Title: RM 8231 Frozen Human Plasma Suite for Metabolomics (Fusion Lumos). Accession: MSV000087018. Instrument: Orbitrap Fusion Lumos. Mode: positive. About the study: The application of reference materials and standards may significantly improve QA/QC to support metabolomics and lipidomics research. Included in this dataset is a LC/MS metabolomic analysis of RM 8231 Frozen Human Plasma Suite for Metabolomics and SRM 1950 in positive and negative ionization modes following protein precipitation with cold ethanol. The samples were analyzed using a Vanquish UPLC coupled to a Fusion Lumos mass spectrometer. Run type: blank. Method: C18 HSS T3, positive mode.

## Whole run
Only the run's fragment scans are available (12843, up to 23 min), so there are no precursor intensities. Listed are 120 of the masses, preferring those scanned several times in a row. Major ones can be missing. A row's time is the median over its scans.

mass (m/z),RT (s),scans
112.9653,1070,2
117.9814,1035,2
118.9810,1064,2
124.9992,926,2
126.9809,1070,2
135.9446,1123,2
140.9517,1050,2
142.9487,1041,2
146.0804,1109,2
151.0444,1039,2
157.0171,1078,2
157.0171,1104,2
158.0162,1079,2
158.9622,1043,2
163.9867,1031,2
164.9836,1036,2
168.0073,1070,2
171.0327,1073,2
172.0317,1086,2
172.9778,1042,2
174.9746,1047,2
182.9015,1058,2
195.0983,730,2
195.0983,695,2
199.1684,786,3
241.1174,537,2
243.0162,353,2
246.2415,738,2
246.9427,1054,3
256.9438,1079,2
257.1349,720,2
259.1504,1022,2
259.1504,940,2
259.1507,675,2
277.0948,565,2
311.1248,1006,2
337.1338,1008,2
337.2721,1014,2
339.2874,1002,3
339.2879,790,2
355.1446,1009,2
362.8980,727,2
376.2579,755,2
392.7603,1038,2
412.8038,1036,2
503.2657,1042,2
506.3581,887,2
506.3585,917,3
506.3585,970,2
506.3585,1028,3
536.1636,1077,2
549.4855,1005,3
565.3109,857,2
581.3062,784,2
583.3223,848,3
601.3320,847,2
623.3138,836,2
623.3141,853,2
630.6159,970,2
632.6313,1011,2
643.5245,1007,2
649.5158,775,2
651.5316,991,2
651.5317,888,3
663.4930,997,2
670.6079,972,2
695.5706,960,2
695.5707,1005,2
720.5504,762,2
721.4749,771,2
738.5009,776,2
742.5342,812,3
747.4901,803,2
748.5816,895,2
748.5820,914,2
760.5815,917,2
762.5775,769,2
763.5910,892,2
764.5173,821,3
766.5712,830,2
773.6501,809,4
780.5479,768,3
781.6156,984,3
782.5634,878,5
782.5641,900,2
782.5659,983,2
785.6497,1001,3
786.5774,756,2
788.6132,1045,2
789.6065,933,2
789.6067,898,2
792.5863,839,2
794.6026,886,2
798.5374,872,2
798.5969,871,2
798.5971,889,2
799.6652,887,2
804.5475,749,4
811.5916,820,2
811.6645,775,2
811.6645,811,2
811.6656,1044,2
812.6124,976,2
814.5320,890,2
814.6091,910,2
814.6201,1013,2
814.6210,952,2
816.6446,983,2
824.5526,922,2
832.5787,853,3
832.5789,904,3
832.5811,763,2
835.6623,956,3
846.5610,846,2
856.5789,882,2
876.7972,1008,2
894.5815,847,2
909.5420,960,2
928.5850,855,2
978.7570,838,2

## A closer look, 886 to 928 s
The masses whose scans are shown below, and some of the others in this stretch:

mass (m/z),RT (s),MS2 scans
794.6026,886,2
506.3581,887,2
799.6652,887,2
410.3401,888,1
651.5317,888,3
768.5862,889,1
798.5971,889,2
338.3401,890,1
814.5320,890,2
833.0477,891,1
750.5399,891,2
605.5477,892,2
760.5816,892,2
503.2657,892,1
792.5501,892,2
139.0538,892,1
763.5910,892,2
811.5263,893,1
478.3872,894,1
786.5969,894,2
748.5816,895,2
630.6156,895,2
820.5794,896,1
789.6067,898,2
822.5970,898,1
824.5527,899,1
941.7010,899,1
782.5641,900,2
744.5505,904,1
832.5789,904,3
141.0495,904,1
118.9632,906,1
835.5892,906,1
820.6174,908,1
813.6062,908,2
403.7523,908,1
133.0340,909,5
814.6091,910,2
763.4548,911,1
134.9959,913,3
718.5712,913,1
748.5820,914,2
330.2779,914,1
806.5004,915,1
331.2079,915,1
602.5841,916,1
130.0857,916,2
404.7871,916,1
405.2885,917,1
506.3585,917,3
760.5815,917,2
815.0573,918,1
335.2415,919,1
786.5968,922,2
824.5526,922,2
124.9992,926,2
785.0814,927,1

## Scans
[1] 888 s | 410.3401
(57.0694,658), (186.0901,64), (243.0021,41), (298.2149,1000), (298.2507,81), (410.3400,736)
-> Likely formula C28H43NO ([M+H]+, ion C28H44NO+).
Peak formulas, by exact mass:
- 410.3400 C28H44NO+ precursor
- 298.2507 C21H32N+
- 298.2149 C20H28NO+
- 186.0901 C12H12NO+
- 57.0694 C4H9+

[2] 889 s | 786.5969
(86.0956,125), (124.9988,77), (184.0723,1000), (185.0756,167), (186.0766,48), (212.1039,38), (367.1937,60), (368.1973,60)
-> Fragments are those of a phosphatidylcholine. Mass fits PC 36:2, C44H84NO8P, as [M+H]+.
Peak formulas, by exact mass:
- 184.0723 C5H15NO4P+
- 124.9988 C2H6O4P+
- 86.0956 C5H12N+

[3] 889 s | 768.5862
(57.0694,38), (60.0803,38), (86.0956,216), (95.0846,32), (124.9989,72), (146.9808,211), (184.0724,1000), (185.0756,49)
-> Best ion formula, uncertain: C44H83NO7P+. Class: Glycerophospholipids.
Peak formulas, by exact mass:
- 184.0724 C5H15NO4P+
- 124.9989 C2H6O4P+
- 86.0956 C5H12N+

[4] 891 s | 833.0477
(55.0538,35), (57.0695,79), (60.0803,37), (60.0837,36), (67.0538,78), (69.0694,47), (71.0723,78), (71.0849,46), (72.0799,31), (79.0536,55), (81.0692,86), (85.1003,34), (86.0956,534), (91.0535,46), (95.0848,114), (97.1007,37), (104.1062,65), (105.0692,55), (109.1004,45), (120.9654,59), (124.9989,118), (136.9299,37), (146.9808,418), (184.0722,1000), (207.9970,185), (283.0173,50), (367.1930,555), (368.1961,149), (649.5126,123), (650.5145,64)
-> Fragments with one fitting formula: 105.0692 C8H9+, 104.1062 C5H14NO+, 95.0848 C7H11+, 86.0956 C5H12N+, 81.0692 C6H9+, 79.0536 C6H7+, 67.0538 C5H7+, 57.0695 C4H9+. No confident formula. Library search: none.

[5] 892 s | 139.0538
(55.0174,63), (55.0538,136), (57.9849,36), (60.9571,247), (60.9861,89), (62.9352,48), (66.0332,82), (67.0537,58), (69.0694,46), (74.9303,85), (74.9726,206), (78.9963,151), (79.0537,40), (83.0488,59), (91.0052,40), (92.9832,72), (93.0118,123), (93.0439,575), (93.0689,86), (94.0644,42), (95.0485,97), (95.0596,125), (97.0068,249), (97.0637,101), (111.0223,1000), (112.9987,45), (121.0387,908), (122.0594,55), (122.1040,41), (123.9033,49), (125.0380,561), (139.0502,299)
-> Mass differences fit C2H4 to 111.0223, C3H6 to 97.0068, C2H6O to 93.0118. No confident formula. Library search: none.

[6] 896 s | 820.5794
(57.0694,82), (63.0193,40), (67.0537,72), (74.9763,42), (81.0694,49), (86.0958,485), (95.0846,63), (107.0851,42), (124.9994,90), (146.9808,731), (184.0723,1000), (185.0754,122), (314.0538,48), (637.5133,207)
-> The ion is C45H84NNaO8P+. Class: Glycerophospholipids. This ion alone may not settle the call.
Peak formulas, by exact mass:
- 146.9808 C2H5NaO4P+
- 107.0851 C8H11+
- 95.0846 C7H11+
- 86.0958 C5H12N+
- 81.0694 C6H9+
- 67.0537 C5H7+
- 57.0694 C4H9+

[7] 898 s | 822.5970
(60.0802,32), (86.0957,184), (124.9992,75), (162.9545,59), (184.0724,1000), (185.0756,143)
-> The ion is C47H85NO8P+. Class: Glycerophospholipids.
Peak formulas, by exact mass:
- 184.0724 C5H15NO4P+
- 124.9992 C2H6O4P+
- 86.0957 C5H12N+

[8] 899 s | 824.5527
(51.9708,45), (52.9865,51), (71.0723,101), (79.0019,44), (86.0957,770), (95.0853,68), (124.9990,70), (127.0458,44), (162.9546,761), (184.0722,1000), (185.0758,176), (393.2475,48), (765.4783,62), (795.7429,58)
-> Elutes with scan 2, and the two masses fit one molecule, C44H84NO8P, as [M+H]+ there and [M+K]+ here. Likely the lipid PC 36:2 (C44H84NO8P, [M+K]+). This ion alone may not settle the call.
Peak formulas, by exact mass:
- 765.4783 C41H75KO8P+
- 162.9546 C2H5KO4P+
- 95.0853 C7H11+
- 86.0957 C5H12N+

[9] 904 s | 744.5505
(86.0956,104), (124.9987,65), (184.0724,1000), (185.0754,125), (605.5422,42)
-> The ion is C41H79NO8P+. Class: Glycerophospholipids.
Peak formulas, by exact mass:
- 184.0724 C5H15NO4P+
- 124.9987 C2H6O4P+
- 86.0956 C5H12N+

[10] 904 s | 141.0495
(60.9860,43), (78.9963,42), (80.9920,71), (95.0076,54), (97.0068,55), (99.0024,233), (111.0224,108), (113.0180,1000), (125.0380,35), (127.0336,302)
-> Mass differences fit C2H4 to 113.0180, C3H6 to 99.0024. No confident formula. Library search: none.

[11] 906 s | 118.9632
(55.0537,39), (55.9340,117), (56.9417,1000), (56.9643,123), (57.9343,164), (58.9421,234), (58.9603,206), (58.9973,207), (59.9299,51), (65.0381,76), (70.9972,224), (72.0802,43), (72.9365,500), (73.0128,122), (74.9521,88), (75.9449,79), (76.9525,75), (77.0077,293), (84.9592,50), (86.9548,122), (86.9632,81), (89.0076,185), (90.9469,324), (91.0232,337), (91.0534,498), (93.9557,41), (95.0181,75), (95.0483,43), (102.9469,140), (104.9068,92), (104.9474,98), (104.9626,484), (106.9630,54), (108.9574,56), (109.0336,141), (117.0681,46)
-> Likely inorganic or metal-containing ion.

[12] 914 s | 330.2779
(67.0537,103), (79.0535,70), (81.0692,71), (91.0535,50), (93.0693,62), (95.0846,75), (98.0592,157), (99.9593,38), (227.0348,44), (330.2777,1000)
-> The ion is C22H36NO+.
Peak formulas, by exact mass:
- 330.2777 C22H36NO+ precursor
- 98.0592 C5H8NO+
- 95.0846 C7H11+
- 93.0693 C7H9+
- 91.0535 C7H7+
- 81.0692 C6H9+
- 79.0535 C6H7+
- 67.0537 C5H7+

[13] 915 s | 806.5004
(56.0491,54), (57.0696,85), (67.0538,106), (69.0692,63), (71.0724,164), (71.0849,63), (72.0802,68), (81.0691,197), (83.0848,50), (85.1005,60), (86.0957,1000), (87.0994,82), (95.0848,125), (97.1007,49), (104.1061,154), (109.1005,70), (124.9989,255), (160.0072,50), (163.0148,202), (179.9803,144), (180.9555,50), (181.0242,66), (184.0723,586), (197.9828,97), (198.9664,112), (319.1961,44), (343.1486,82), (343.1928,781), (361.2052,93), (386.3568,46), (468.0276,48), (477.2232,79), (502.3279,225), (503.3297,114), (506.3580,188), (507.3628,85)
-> Fragments with one fitting formula: 109.1005 C8H13+, 104.1061 C5H14NO+, 95.0848 C7H11+, 86.0957 C5H12N+, 85.1005 C6H13+, 83.0848 C6H11+, 81.0691 C6H9+, 72.0802 C4H10N+, 71.0849 C5H11+, 69.0692 C5H9+, 67.0538 C5H7+, 57.0696 C4H9+, 56.0491 C3H6N+. Often a marker: 104.1061 (choline); isomers are possible. No confident formula. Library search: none.

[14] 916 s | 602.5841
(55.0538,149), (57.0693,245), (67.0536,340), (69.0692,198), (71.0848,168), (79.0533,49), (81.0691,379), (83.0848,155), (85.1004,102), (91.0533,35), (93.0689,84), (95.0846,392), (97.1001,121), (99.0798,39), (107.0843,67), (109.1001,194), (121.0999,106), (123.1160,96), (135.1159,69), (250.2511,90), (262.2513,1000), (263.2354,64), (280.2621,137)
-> Likely formula C40H77NO3 ([M+H-H2O]+, ion C40H76NO2+).
Peak formulas, by exact mass:
- 280.2621 C18H34NO+
- 263.2354 C18H31O+
- 262.2513 C18H32N+
- 250.2511 C17H32N+
- 135.1159 C10H15+
- 123.1160 C9H15+
- 121.0999 C9H13+
- 109.1001 C8H13+
- 107.0843 C8H11+
- 97.1001 C7H13+
- 95.0846 C7H11+
- 93.0689 C7H9+
- 85.1004 C6H13+
- 83.0848 C6H11+
- 81.0691 C6H9+
- 79.0533 C6H7+
- 71.0848 C5H11+
- 69.0692 C5H9+
- 67.0536 C5H7+
- 57.0693 C4H9+
- 55.0538 C4H7+

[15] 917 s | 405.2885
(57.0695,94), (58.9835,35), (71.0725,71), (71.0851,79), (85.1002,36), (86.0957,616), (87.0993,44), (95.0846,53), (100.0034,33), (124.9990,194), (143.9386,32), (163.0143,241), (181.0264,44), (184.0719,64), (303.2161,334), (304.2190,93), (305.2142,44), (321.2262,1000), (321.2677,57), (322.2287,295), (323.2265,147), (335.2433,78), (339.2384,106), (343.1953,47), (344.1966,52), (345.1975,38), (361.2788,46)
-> Fragments with one fitting formula: 95.0846 C7H11+, 86.0957 C5H12N+, 71.0851 C5H11+, 57.0695 C4H9+. No confident formula. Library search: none.

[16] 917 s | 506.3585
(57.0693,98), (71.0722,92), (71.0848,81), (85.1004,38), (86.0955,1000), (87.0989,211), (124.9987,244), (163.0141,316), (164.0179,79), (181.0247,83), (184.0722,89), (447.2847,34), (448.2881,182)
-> The ion is C26H53NO6P+. Class: Glycerophospholipids.
Peak formulas, by exact mass:
- 184.0722 C5H15NO4P+
- 181.0247 C5H10O5P+
- 163.0141 C5H8O4P+
- 124.9987 C2H6O4P+
- 86.0955 C5H12N+
- 71.0848 C5H11+
- 57.0693 C4H9+

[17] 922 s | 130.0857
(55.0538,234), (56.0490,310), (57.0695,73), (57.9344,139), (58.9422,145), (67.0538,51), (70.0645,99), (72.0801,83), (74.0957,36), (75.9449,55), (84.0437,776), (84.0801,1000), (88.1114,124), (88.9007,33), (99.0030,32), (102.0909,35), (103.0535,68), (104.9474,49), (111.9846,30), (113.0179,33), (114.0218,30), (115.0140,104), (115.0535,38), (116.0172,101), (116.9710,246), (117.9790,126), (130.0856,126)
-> The ion is C6H12NO2+.
Peak formulas, by exact mass:
- 130.0856 C6H12NO2+ precursor
- 84.0801 C5H10N+
- 84.0437 C4H6NO+
- 72.0801 C4H10N+
- 70.0645 C4H8N+
- 67.0538 C5H7+
- 57.0695 C4H9+
- 56.0490 C3H6N+
- 55.0538 C4H7+

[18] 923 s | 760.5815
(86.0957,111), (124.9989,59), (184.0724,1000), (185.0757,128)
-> [M+H]+ of PC 34:1, C42H82NO8P (rule-based lipid annotation).
Peak formulas, by exact mass:
- 184.0724 C5H15NO4P+
- 124.9989 C2H6O4P+
- 86.0957 C5H12N+

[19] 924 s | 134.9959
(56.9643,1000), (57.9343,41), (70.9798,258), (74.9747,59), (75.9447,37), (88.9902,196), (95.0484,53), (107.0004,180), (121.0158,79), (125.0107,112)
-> Likely calcium adduct ion: CaC2H7O4+.

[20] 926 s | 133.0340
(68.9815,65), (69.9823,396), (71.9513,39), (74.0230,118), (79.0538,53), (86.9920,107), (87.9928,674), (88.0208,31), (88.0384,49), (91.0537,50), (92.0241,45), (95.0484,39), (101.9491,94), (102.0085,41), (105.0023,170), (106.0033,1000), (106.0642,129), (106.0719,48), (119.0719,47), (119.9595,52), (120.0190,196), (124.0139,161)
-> Likely magnesium adduct ion: MgC3H9O4+. This scan alone may not settle the call.

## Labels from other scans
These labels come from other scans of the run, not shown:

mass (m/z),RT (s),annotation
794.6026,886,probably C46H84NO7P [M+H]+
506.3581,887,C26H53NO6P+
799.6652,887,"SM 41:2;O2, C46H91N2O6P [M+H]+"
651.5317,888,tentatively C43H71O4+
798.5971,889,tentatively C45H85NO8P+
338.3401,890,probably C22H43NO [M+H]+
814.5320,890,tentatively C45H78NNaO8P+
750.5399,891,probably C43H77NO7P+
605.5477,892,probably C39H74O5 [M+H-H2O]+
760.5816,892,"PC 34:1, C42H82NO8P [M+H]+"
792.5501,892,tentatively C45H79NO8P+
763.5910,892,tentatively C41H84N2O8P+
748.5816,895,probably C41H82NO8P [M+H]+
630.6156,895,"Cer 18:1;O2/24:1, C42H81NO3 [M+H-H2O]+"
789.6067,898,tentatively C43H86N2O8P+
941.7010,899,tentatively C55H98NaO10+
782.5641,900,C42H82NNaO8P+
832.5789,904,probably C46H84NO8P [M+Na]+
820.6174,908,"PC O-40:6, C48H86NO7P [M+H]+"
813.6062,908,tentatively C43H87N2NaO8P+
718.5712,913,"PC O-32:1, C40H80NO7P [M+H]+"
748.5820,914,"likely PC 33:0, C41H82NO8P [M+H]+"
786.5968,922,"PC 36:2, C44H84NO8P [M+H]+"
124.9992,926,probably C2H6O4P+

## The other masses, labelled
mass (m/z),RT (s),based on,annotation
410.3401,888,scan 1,probably C28H43NO [M+H]+
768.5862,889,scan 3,tentatively C44H83NO7P+
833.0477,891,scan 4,unknown
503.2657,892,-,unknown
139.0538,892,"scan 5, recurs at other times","unknown (perhaps background, or a peak's tail)"
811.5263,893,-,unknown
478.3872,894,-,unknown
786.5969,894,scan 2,"PC 36:2, C44H84NO8P [M+H]+"
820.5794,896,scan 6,probably C45H84NNaO8P+
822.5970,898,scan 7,C47H85NO8P+
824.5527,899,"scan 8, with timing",probably [M+K]+ of the molecule that gives 786.5969 (PC 36:2)
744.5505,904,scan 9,C41H79NO8P+
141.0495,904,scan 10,unknown
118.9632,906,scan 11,probably an inorganic or metal-containing ion
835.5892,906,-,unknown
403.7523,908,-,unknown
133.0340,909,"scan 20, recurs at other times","probably a magnesium adduct ion (perhaps background, or a peak's tail)"
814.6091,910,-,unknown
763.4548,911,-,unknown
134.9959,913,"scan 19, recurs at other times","probably a calcium adduct ion (perhaps background, or a peak's tail)"
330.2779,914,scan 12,C22H36NO+
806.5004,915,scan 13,unknown
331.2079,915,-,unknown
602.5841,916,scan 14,probably C40H77NO3 [M+H-H2O]+
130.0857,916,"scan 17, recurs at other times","C6H12NO2+ (perhaps background, or a peak's tail)"
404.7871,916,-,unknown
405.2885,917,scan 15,unknown
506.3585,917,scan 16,C26H53NO6P+
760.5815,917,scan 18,"PC 34:1, C42H82NO8P [M+H]+"
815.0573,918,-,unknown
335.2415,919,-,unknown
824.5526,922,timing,probably [M+K]+ of the molecule that gives 786.5968 (PC 36:2)
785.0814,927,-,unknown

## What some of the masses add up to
- At 894 s, 2 masses probably come from one molecule, PC 36:2 (C44H84NO8P): 786.5969 [M+H]+ and 824.5527 [M+K]+.
- At 922 s, 2 masses probably come from one molecule, PC 36:2 (C44H84NO8P): 786.5968 [M+H]+ and 824.5526 [M+K]+.